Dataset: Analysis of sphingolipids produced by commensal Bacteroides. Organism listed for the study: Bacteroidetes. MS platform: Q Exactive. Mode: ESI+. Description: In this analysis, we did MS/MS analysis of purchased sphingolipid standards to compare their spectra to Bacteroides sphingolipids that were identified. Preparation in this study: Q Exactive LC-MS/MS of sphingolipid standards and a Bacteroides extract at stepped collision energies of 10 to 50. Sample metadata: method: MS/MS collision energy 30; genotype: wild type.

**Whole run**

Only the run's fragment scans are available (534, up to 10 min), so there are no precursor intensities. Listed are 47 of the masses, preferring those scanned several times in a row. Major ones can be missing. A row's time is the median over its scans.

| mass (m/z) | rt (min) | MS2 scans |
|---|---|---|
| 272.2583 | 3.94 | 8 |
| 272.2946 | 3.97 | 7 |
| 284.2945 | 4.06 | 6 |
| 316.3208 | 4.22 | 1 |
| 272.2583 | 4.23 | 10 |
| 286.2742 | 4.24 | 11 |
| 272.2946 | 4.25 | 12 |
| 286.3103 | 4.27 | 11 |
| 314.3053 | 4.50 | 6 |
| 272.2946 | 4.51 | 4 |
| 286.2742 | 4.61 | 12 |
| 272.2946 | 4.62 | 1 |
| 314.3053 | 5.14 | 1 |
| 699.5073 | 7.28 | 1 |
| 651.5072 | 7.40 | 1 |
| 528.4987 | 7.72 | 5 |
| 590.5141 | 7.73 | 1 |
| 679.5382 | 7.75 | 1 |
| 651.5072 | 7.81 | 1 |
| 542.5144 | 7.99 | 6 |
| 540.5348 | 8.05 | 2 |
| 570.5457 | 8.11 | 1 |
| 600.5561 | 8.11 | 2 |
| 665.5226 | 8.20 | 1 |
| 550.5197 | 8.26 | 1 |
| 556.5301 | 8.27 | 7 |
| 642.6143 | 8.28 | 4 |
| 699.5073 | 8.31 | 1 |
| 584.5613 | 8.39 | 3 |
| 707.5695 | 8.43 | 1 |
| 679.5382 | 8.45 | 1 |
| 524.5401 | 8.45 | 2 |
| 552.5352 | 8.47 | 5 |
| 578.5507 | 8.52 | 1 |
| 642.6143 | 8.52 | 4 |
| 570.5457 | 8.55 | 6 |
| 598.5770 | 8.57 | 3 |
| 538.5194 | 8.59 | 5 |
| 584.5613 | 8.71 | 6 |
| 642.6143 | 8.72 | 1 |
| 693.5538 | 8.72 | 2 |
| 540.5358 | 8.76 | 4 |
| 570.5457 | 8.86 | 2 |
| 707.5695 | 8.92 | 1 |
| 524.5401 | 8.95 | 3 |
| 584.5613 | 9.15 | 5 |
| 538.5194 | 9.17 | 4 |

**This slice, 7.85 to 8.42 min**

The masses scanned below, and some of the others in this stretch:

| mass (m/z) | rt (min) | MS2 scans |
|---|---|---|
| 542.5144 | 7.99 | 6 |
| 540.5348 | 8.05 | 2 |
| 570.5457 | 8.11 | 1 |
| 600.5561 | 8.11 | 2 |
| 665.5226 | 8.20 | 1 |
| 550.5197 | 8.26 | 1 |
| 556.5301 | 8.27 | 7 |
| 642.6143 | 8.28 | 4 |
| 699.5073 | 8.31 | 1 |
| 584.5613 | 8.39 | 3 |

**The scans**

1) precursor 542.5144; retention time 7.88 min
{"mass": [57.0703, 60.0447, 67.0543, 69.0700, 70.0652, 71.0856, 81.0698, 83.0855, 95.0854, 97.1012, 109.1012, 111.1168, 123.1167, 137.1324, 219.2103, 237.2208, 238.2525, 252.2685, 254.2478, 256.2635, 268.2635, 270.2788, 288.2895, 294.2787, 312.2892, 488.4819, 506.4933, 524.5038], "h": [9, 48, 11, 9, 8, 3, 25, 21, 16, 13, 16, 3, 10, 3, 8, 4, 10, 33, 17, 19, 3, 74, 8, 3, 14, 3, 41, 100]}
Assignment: Ion C33H68NO4+, likely [M+H]+ of C33H67NO4; structure open. Confidence 0.95.
Annotated peaks: 57.0703: C4H9+ | 60.0447: C2H6NO+ | 67.0543: C5H7+ | 69.0700: C5H9+ | 70.0652: C4H8N+ | 81.0698: C6H9+ | 83.0855: C6H11+ | 95.0854: C7H11+ | 97.1012: C7H13+ | 109.1012: C8H13+ | 123.1167: C9H15+ | 219.2103: C16H27+ | 238.2525: C16H32N+ | 252.2685: C17H34N+ | 254.2478: C16H32NO+ | 256.2635: C16H34NO+ | 270.2788: C17H36NO+ | 288.2895: C17H38NO2+ | 312.2892: C19H38NO2+ | 506.4933: C33H64NO2+ (loss of 2 H2O) | 524.5038: C33H66NO3+ (loss of H2O)

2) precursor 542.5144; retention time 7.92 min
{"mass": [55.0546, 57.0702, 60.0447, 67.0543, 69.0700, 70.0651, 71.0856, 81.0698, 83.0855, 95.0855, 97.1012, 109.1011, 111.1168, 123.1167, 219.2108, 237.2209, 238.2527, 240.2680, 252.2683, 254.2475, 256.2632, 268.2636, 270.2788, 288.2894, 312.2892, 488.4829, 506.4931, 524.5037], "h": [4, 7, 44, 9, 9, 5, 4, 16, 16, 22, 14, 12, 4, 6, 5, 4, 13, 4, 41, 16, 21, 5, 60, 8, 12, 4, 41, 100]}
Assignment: Ion C33H68NO4+, likely [M+H]+ of C33H67NO4; structure open. Confidence 0.96. Class: Sphingolipids.
Annotated peaks: 55.0546: C4H7+ | 57.0702: C4H9+ | 60.0447: C2H6NO+ | 67.0543: C5H7+ | 69.0700: C5H9+ | 70.0651: C4H8N+ | 71.0856: C5H11+ | 81.0698: C6H9+ | 83.0855: C6H11+ | 95.0855: C7H11+ | 97.1012: C7H13+ | 109.1011: C8H13+ | 111.1168: C8H15+ | 123.1167: C9H15+ | 219.2108: C16H27+ | 237.2209: C16H29O+ | 238.2527: C16H32N+ | 240.2680: C16H34N+ | 252.2683: C17H34N+ | 254.2475: C16H32NO+ | 256.2632: C16H34NO+ | 268.2636: C17H34NO+ | 270.2788: C17H36NO+ | 288.2894: C17H38NO2+ | 312.2892: C19H38NO2+ | 488.4829: C33H62NO+ (loss of 3 H2O) | 506.4931: C33H64NO2+ (loss of 2 H2O) | 524.5037: C33H66NO3+ (loss of H2O)

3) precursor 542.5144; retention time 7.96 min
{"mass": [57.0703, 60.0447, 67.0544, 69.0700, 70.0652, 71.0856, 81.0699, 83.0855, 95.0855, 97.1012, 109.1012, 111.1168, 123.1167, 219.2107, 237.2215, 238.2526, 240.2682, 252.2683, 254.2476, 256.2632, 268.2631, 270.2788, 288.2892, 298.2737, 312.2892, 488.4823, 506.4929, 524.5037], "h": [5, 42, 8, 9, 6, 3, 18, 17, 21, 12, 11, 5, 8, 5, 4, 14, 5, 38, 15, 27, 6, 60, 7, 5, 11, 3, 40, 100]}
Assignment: Ion C33H68NO4+, likely [M+H]+ of C33H67NO4; structure open. Confidence 0.96.
Annotated peaks: 57.0703: C4H9+ | 60.0447: C2H6NO+ | 67.0544: C5H7+ | 69.0700: C5H9+ | 70.0652: C4H8N+ | 81.0699: C6H9+ | 83.0855: C6H11+ | 95.0855: C7H11+ | 97.1012: C7H13+ | 109.1012: C8H13+ | 111.1168: C8H15+ | 123.1167: C9H15+ | 219.2107: C16H27+ | 238.2526: C16H32N+ | 240.2682: C16H34N+ | 252.2683: C17H34N+ | 254.2476: C16H32NO+ | 256.2632: C16H34NO+ | 268.2631: C17H34NO+ | 270.2788: C17H36NO+ | 288.2892: C17H38NO2+ | 298.2737: C18H36NO2+ | 312.2892: C19H38NO2+ | 506.4929: C33H64NO2+ (loss of 2 H2O) | 524.5037: C33H66NO3+ (loss of H2O)

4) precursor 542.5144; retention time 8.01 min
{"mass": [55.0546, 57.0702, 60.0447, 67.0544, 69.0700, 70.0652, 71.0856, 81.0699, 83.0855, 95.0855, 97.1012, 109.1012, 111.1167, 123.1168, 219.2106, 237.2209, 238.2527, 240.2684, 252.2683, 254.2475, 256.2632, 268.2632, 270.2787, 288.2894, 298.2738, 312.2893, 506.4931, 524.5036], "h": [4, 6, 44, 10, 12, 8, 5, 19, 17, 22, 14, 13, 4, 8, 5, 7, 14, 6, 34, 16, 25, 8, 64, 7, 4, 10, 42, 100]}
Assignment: Ion C33H68NO4+, likely [M+H]+ of C33H67NO4; structure open. Confidence 0.96.
Annotated peaks: 57.0702: C4H9+ | 60.0447: C2H6NO+ | 67.0544: C5H7+ | 69.0700: C5H9+ | 70.0652: C4H8N+ | 71.0856: C5H11+ | 81.0699: C6H9+ | 83.0855: C6H11+ | 95.0855: C7H11+ | 97.1012: C7H13+ | 109.1012: C8H13+ | 111.1167: C8H15+ | 123.1168: C9H15+ | 219.2106: C16H27+ | 237.2209: C16H29O+ | 238.2527: C16H32N+ | 240.2684: C16H34N+ | 252.2683: C17H34N+ | 254.2475: C16H32NO+ | 256.2632: C16H34NO+ | 268.2632: C17H34NO+ | 270.2787: C17H36NO+ | 288.2894: C17H38NO2+ | 298.2738: C18H36NO2+ | 312.2893: C19H38NO2+ | 506.4931: C33H64NO2+ (loss of 2 H2O) | 524.5036: C33H66NO3+ (loss of H2O)

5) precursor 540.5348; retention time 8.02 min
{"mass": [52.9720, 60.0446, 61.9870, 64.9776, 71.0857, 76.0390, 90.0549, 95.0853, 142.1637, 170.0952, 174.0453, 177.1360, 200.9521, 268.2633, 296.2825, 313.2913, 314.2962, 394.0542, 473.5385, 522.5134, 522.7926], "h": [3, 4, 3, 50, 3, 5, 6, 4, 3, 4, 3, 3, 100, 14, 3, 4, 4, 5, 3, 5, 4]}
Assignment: Reads as inorganic or metal-containing ion. This scan alone may not settle the call. Confidence 0.78.

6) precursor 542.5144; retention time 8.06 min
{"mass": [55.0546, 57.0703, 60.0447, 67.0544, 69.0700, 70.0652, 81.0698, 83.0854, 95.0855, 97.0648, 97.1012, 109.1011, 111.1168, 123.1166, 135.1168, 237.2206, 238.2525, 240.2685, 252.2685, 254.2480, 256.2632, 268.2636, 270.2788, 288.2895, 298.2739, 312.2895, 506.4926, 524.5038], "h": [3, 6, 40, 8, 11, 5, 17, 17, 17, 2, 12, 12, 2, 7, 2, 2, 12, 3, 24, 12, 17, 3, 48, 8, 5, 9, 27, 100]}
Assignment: Ion C33H68NO4+, likely [M+H]+ of C33H67NO4; structure open. Confidence 0.95.
Annotated peaks: 57.0703: C4H9+ | 60.0447: C2H6NO+ | 67.0544: C5H7+ | 69.0700: C5H9+ | 70.0652: C4H8N+ | 81.0698: C6H9+ | 83.0854: C6H11+ | 95.0855: C7H11+ | 97.1012: C7H13+ | 109.1011: C8H13+ | 123.1166: C9H15+ | 238.2525: C16H32N+ | 252.2685: C17H34N+ | 254.2480: C16H32NO+ | 256.2632: C16H34NO+ | 270.2788: C17H36NO+ | 288.2895: C17H38NO2+ | 298.2739: C18H36NO2+ | 312.2895: C19H38NO2+ | 506.4926: C33H64NO2+ (loss of 2 H2O) | 524.5038: C33H66NO3+ (loss of H2O)

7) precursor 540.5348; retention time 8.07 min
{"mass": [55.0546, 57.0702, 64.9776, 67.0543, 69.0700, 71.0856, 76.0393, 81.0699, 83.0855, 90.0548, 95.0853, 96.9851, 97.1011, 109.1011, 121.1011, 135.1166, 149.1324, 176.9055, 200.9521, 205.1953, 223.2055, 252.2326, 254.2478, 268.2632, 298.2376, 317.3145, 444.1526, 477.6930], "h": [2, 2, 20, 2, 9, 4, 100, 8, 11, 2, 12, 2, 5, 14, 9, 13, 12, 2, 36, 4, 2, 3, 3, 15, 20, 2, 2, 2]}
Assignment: Reads as inorganic or metal-containing ion. This scan alone may not settle the call. Confidence 0.73.

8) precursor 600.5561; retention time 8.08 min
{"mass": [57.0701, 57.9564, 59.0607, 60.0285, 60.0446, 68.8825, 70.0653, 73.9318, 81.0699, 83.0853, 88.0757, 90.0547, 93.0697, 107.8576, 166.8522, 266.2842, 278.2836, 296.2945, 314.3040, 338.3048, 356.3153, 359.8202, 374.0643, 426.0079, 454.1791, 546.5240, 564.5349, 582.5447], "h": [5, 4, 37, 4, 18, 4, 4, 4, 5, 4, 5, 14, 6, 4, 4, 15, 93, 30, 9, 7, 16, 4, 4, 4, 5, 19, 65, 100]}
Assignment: Probably Cer 36:0;O4, C36H73NO5, as [M+H]+. Confidence 0.77.
Annotated peaks: 57.0701: C4H9+ | 60.0446: C2H6NO+ | 81.0699: C6H9+ | 83.0853: C6H11+ | 88.0757: C4H10NO+ | 90.0547: C3H8NO2+ | 93.0697: C7H9+ | 266.2842: C18H36N+ | 278.2836: C19H36N+ | 296.2945: C19H38NO+ | 356.3153: C21H42NO3+ | 546.5240: C36H68NO2+ (loss of 3 H2O) | 564.5349: C36H70NO3+ (loss of 2 H2O) | 582.5447: C36H72NO4+ (loss of H2O)

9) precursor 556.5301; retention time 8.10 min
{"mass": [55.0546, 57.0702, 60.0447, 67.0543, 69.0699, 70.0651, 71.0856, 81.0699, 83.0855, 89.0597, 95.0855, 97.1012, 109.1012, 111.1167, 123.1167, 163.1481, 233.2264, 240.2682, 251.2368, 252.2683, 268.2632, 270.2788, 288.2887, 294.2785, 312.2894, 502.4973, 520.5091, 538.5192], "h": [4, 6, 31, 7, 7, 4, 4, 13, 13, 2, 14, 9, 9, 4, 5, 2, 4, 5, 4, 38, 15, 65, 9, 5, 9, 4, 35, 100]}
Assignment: Ion C34H70NO4+, likely [M+H]+ of C34H69NO4; structure open. Confidence 0.99. Class: Sphingolipids.
Annotated peaks: 55.0546: C4H7+ | 57.0702: C4H9+ | 60.0447: C2H6NO+ | 67.0543: C5H7+ | 69.0699: C5H9+ | 71.0856: C5H11+ | 81.0699: C6H9+ | 83.0855: C6H11+ | 95.0855: C7H11+ | 97.1012: C7H13+ | 109.1012: C8H13+ | 111.1167: C8H15+ | 123.1167: C9H15+ | 240.2682: C16H34N+ | 252.2683: C17H34N+ | 268.2632: C17H34NO+ | 270.2788: C17H36NO+ | 288.2887: C17H38NO2+ | 294.2785: C19H36NO+ | 312.2894: C19H38NO2+ | 502.4973: C34H64NO+ (loss of 3 H2O) | 520.5091: C34H66NO2+ (loss of 2 H2O) | 538.5192: C34H68NO3+ (loss of H2O)

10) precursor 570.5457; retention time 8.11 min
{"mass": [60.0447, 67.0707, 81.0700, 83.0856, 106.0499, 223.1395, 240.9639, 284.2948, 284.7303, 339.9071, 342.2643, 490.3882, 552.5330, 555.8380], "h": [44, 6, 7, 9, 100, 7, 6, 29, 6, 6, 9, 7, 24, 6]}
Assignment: Ion C35H72NO4+, likely [M+H]+ of C35H71NO4; structure open. Confidence 0.82.
Annotated peaks: 60.0447: C2H6NO+ | 81.0700: C6H9+ | 83.0856: C6H11+ | 106.0499: C3H8NO3+ | 284.2948: C18H38NO+ | 552.5330: C35H70NO3+ (loss of H2O)

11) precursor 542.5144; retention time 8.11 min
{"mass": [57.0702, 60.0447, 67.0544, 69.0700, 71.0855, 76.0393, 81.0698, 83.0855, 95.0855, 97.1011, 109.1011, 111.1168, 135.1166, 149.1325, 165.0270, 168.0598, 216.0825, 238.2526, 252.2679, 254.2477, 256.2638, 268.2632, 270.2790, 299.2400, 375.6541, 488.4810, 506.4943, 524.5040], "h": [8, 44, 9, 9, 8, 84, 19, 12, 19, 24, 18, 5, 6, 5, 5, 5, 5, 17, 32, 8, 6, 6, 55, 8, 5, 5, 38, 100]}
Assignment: Ion C33H68NO4+, likely [M+H]+ of C33H67NO4; structure open. Confidence 0.92.
Annotated peaks: 57.0702: C4H9+ | 60.0447: C2H6NO+ | 67.0544: C5H7+ | 69.0700: C5H9+ | 71.0855: C5H11+ | 76.0393: C2H6NO2+ | 81.0698: C6H9+ | 83.0855: C6H11+ | 95.0855: C7H11+ | 97.1011: C7H13+ | 109.1011: C8H13+ | 111.1168: C8H15+ | 135.1166: C10H15+ | 149.1325: C11H17+ | 238.2526: C16H32N+ | 252.2679: C17H34N+ | 254.2477: C16H32NO+ | 256.2638: C16H34NO+ | 268.2632: C17H34NO+ | 270.2790: C17H36NO+ | 488.4810: C33H62NO+ (loss of 3 H2O) | 524.5040: C33H66NO3+ (loss of H2O)

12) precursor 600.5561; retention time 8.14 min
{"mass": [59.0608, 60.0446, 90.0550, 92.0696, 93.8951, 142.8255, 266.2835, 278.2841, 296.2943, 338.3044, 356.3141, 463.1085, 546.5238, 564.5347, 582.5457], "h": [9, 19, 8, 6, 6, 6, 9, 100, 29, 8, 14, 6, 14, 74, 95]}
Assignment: Probably Cer 36:0;O4, C36H73NO5, as [M+H]+. Confidence 0.78.
Annotated peaks: 60.0446: C2H6NO+ | 90.0550: C3H8NO2+ | 92.0696: C3H10NO2+ | 266.2835: C18H36N+ | 278.2841: C19H36N+ | 296.2943: C19H38NO+ | 546.5238: C36H68NO2+ (loss of 3 H2O) | 564.5347: C36H70NO3+ (loss of 2 H2O) | 582.5457: C36H72NO4+ (loss of H2O)

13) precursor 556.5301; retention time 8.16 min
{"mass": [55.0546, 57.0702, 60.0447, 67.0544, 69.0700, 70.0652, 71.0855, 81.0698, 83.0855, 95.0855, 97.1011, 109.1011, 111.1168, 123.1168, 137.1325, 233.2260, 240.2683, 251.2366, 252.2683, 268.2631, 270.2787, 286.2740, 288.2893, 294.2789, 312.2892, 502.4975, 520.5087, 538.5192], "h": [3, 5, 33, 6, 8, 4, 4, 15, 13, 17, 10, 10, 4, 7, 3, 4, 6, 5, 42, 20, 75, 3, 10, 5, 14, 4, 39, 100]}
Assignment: Ion C34H70NO4+, likely [M+H]+ of C34H69NO4; structure open. Confidence 0.99. Class: Sphingolipids.
Annotated peaks: 57.0702: C4H9+ | 60.0447: C2H6NO+ | 67.0544: C5H7+ | 69.0700: C5H9+ | 70.0652: C4H8N+ | 81.0698: C6H9+ | 83.0855: C6H11+ | 95.0855: C7H11+ | 97.1011: C7H13+ | 109.1011: C8H13+ | 111.1168: C8H15+ | 123.1168: C9H15+ | 233.2260: C17H29+ | 240.2683: C16H34N+ | 251.2366: C17H31O+ | 252.2683: C17H34N+ | 268.2631: C17H34NO+ | 270.2787: C17H36NO+ | 288.2893: C17H38NO2+ | 294.2789: C19H36NO+ | 312.2892: C19H38NO2+ | 502.4975: C34H64NO+ (loss of 3 H2O) | 520.5087: C34H66NO2+ (loss of 2 H2O) | 538.5192: C34H68NO3+ (loss of H2O)

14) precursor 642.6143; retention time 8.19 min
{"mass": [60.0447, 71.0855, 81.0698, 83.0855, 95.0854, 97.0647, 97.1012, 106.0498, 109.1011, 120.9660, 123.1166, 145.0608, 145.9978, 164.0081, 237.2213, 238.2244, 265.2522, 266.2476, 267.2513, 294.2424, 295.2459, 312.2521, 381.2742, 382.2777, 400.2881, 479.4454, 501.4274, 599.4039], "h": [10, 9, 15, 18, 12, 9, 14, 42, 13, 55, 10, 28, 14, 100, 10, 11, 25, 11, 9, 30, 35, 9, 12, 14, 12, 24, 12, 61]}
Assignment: Fragments with one fitting formula: 145.0608 C5H9N2O3+, 123.1166 C9H15+, 109.1011 C8H13+, 106.0498 C3H8NO3+, 97.1012 C7H13+, 97.0647 C6H9O+, 95.0854 C7H11+, 83.0855 C6H11+, 81.0698 C6H9+, 71.0855 C5H11+, 60.0447 C2H6NO+.

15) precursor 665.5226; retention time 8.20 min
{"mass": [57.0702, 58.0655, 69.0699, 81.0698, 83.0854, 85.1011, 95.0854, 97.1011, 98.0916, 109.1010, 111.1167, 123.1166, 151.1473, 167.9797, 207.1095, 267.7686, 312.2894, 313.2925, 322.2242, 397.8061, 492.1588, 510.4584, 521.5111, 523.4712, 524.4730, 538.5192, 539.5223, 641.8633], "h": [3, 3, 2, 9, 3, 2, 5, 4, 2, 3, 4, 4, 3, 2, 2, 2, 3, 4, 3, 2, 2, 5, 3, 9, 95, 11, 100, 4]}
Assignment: The ion is C35H74N2O7P+. This scan alone may not settle the call.

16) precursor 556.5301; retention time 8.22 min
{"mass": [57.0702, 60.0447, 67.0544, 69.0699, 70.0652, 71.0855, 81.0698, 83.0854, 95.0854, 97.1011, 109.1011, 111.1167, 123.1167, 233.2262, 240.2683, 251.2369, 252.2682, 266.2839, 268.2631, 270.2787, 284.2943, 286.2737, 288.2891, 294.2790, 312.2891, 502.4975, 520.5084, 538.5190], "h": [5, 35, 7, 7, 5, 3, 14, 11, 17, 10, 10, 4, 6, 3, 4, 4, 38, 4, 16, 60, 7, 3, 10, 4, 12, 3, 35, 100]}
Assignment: Ion C34H70NO4+, likely [M+H]+ of C34H69NO4; structure open. Confidence 0.98.
Annotated peaks: 57.0702: C4H9+ | 60.0447: C2H6NO+ | 67.0544: C5H7+ | 69.0699: C5H9+ | 70.0652: C4H8N+ | 81.0698: C6H9+ | 83.0854: C6H11+ | 95.0854: C7H11+ | 97.1011: C7H13+ | 109.1011: C8H13+ | 111.1167: C8H15+ | 123.1167: C9H15+ | 252.2682: C17H34N+ | 268.2631: C17H34NO+ | 270.2787: C17H36NO+ | 284.2943: C18H38NO+ | 288.2891: C17H38NO2+ | 312.2891: C19H38NO2+ | 520.5084: C34H66NO2+ (loss of 2 H2O) | 538.5190: C34H68NO3+ (loss of H2O)

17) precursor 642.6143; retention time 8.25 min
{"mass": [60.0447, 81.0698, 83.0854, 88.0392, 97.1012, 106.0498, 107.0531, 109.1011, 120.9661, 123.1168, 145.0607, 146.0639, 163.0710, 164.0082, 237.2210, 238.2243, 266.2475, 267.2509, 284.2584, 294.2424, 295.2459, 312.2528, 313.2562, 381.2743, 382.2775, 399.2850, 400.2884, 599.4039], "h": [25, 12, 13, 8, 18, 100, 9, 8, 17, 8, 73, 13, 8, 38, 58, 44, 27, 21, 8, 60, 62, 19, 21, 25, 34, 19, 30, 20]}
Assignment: Fragments with one fitting formula: 145.0607 C5H9N2O3+, 123.1168 C9H15+, 109.1011 C8H13+, 106.0498 C3H8NO3+, 97.1012 C7H13+, 88.0392 C3H6NO2+, 83.0854 C6H11+, 81.0698 C6H9+, 60.0447 C2H6NO+.

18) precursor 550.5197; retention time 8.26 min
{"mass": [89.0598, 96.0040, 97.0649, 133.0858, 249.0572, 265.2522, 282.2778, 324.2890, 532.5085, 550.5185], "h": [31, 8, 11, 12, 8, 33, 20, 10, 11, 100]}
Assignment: Tentative composition C35H68NO3+. Confidence 0.63.
Annotated peaks: 97.0649: C6H9O+ | 265.2522: C18H33O+ | 324.2890: C20H38NO2+ | 532.5085: C35H66NO2+ (loss of H2O) | 550.5185: C35H68NO3+ precursor

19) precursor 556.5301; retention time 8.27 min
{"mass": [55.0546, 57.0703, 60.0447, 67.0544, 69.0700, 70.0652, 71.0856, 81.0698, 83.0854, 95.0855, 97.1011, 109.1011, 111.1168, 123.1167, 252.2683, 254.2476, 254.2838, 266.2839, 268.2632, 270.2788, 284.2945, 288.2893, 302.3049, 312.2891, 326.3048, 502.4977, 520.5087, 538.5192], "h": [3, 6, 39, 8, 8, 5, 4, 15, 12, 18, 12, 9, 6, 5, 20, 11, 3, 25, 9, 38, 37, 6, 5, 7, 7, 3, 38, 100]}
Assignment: Ion C34H70NO4+, likely [M+H]+ of C34H69NO4; structure open. Confidence 0.96. Class: Sphingolipids.
Annotated peaks: 57.0703: C4H9+ | 60.0447: C2H6NO+ | 67.0544: C5H7+ | 69.0700: C5H9+ | 70.0652: C4H8N+ | 71.0856: C5H11+ | 81.0698: C6H9+ | 83.0854: C6H11+ | 95.0855: C7H11+ | 97.1011: C7H13+ | 109.1011: C8H13+ | 111.1168: C8H15+ | 123.1167: C9H15+ | 252.2683: C17H34N+ | 254.2476: C16H32NO+ | 266.2839: C18H36N+ | 268.2632: C17H34NO+ | 270.2788: C17H36NO+ | 284.2945: C18H38NO+ | 288.2893: C17H38NO2+ | 302.3049: C18H40NO2+ | 312.2891: C19H38NO2+ | 326.3048: C20H40NO2+ | 520.5087: C34H66NO2+ (loss of 2 H2O) | 538.5192: C34H68NO3+ (loss of H2O)

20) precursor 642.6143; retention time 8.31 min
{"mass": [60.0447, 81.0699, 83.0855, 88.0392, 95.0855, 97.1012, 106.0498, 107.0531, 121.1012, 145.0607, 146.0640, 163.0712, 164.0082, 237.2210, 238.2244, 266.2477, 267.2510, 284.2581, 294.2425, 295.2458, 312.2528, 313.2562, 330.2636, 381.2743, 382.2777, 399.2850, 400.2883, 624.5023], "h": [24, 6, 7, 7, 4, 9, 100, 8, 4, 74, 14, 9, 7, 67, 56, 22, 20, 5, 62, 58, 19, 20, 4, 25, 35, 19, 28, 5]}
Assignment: Fragments with one fitting formula: 145.0607 C5H9N2O3+, 106.0498 C3H8NO3+, 97.1012 C7H13+, 88.0392 C3H6NO2+, 83.0855 C6H11+, 81.0699 C6H9+, 60.0447 C2H6NO+.

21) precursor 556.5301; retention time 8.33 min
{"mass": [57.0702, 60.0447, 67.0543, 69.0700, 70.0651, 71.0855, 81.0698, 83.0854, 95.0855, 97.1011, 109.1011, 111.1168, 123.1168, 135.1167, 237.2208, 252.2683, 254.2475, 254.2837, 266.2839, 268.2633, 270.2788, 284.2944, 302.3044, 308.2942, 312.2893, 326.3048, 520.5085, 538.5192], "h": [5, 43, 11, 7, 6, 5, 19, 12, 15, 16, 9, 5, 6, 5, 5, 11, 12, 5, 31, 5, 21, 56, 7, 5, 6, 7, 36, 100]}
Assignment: Probably Cer 34:0;O3, C34H69NO4, as [M+H]+. Confidence 0.89.
Annotated peaks: 57.0702: C4H9+ | 60.0447: C2H6NO+ | 67.0543: C5H7+ | 69.0700: C5H9+ | 70.0651: C4H8N+ | 71.0855: C5H11+ | 81.0698: C6H9+ | 83.0854: C6H11+ | 95.0855: C7H11+ | 97.1011: C7H13+ | 109.1011: C8H13+ | 111.1168: C8H15+ | 123.1168: C9H15+ | 135.1167: C10H15+ | 237.2208: C16H29O+ | 252.2683: C17H34N+ | 254.2475: C16H32NO+ | 254.2837: C17H36N+ | 266.2839: C18H36N+ | 268.2633: C17H34NO+ | 270.2788: C17H36NO+ | 284.2944: C18H38NO+ | 302.3044: C18H40NO2+ | 312.2893: C19H38NO2+ | 326.3048: C20H40NO2+ | 520.5085: C34H66NO2+ (loss of 2 H2O) | 538.5192: C34H68NO3+ (loss of H2O)

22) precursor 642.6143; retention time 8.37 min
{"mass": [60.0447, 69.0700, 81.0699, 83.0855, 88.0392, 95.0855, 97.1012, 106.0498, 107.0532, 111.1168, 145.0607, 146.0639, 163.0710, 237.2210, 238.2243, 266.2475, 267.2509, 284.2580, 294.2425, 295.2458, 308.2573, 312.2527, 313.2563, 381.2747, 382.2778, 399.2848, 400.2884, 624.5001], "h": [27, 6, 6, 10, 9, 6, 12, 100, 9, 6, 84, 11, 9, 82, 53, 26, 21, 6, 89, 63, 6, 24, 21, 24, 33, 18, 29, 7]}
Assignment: Fragments with one fitting formula: 145.0607 C5H9N2O3+, 111.1168 C8H15+, 106.0498 C3H8NO3+, 97.1012 C7H13+, 95.0855 C7H11+, 88.0392 C3H6NO2+, 83.0855 C6H11+, 81.0699 C6H9+, 69.0700 C5H9+, 60.0447 C2H6NO+.

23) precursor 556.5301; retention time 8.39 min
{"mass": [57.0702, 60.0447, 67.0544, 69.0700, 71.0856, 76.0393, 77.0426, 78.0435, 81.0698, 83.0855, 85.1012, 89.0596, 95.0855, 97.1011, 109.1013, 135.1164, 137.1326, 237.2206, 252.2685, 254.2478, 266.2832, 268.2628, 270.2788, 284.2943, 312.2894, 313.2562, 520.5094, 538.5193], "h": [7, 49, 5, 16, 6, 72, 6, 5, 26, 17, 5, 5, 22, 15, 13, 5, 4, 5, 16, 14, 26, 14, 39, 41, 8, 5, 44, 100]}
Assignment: Ion C34H70NO4+, likely [M+H]+ of C34H69NO4; structure open. Confidence 0.93. Class: Sphingolipids.
Annotated peaks: 57.0702: C4H9+ | 60.0447: C2H6NO+ | 67.0544: C5H7+ | 69.0700: C5H9+ | 71.0856: C5H11+ | 76.0393: C2H6NO2+ | 81.0698: C6H9+ | 83.0855: C6H11+ | 85.1012: C6H13+ | 95.0855: C7H11+ | 97.1011: C7H13+ | 109.1013: C8H13+ | 135.1164: C10H15+ | 137.1326: C10H17+ | 237.2206: C16H29O+ | 252.2685: C17H34N+ | 254.2478: C16H32NO+ | 266.2832: C18H36N+ | 268.2628: C17H34NO+ | 270.2788: C17H36NO+ | 284.2943: C18H38NO+ | 312.2894: C19H38NO2+ | 520.5094: C34H66NO2+ (loss of 2 H2O) | 538.5193: C34H68NO3+ (loss of H2O)

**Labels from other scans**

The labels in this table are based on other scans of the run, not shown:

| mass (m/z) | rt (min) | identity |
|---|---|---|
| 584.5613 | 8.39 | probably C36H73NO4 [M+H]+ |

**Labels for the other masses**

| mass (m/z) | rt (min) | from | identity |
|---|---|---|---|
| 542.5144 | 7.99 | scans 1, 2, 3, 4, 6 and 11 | probably C33H67NO4 [M+H]+ |
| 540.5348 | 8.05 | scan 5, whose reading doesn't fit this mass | unlabelled |
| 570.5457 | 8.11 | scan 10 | probably C35H71NO4 [M+H]+ |
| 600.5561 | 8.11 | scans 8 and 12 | likely Cer 36:0;O4, C36H73NO5 [M+H]+ |
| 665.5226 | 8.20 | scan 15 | probably C35H74N2O7P+ |
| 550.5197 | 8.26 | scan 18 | tentatively C35H68NO3+ |
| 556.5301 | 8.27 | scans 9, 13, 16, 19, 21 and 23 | likely Cer 34:0;O3, C34H69NO4 [M+H]+ |
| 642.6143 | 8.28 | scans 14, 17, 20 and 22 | unlabelled |
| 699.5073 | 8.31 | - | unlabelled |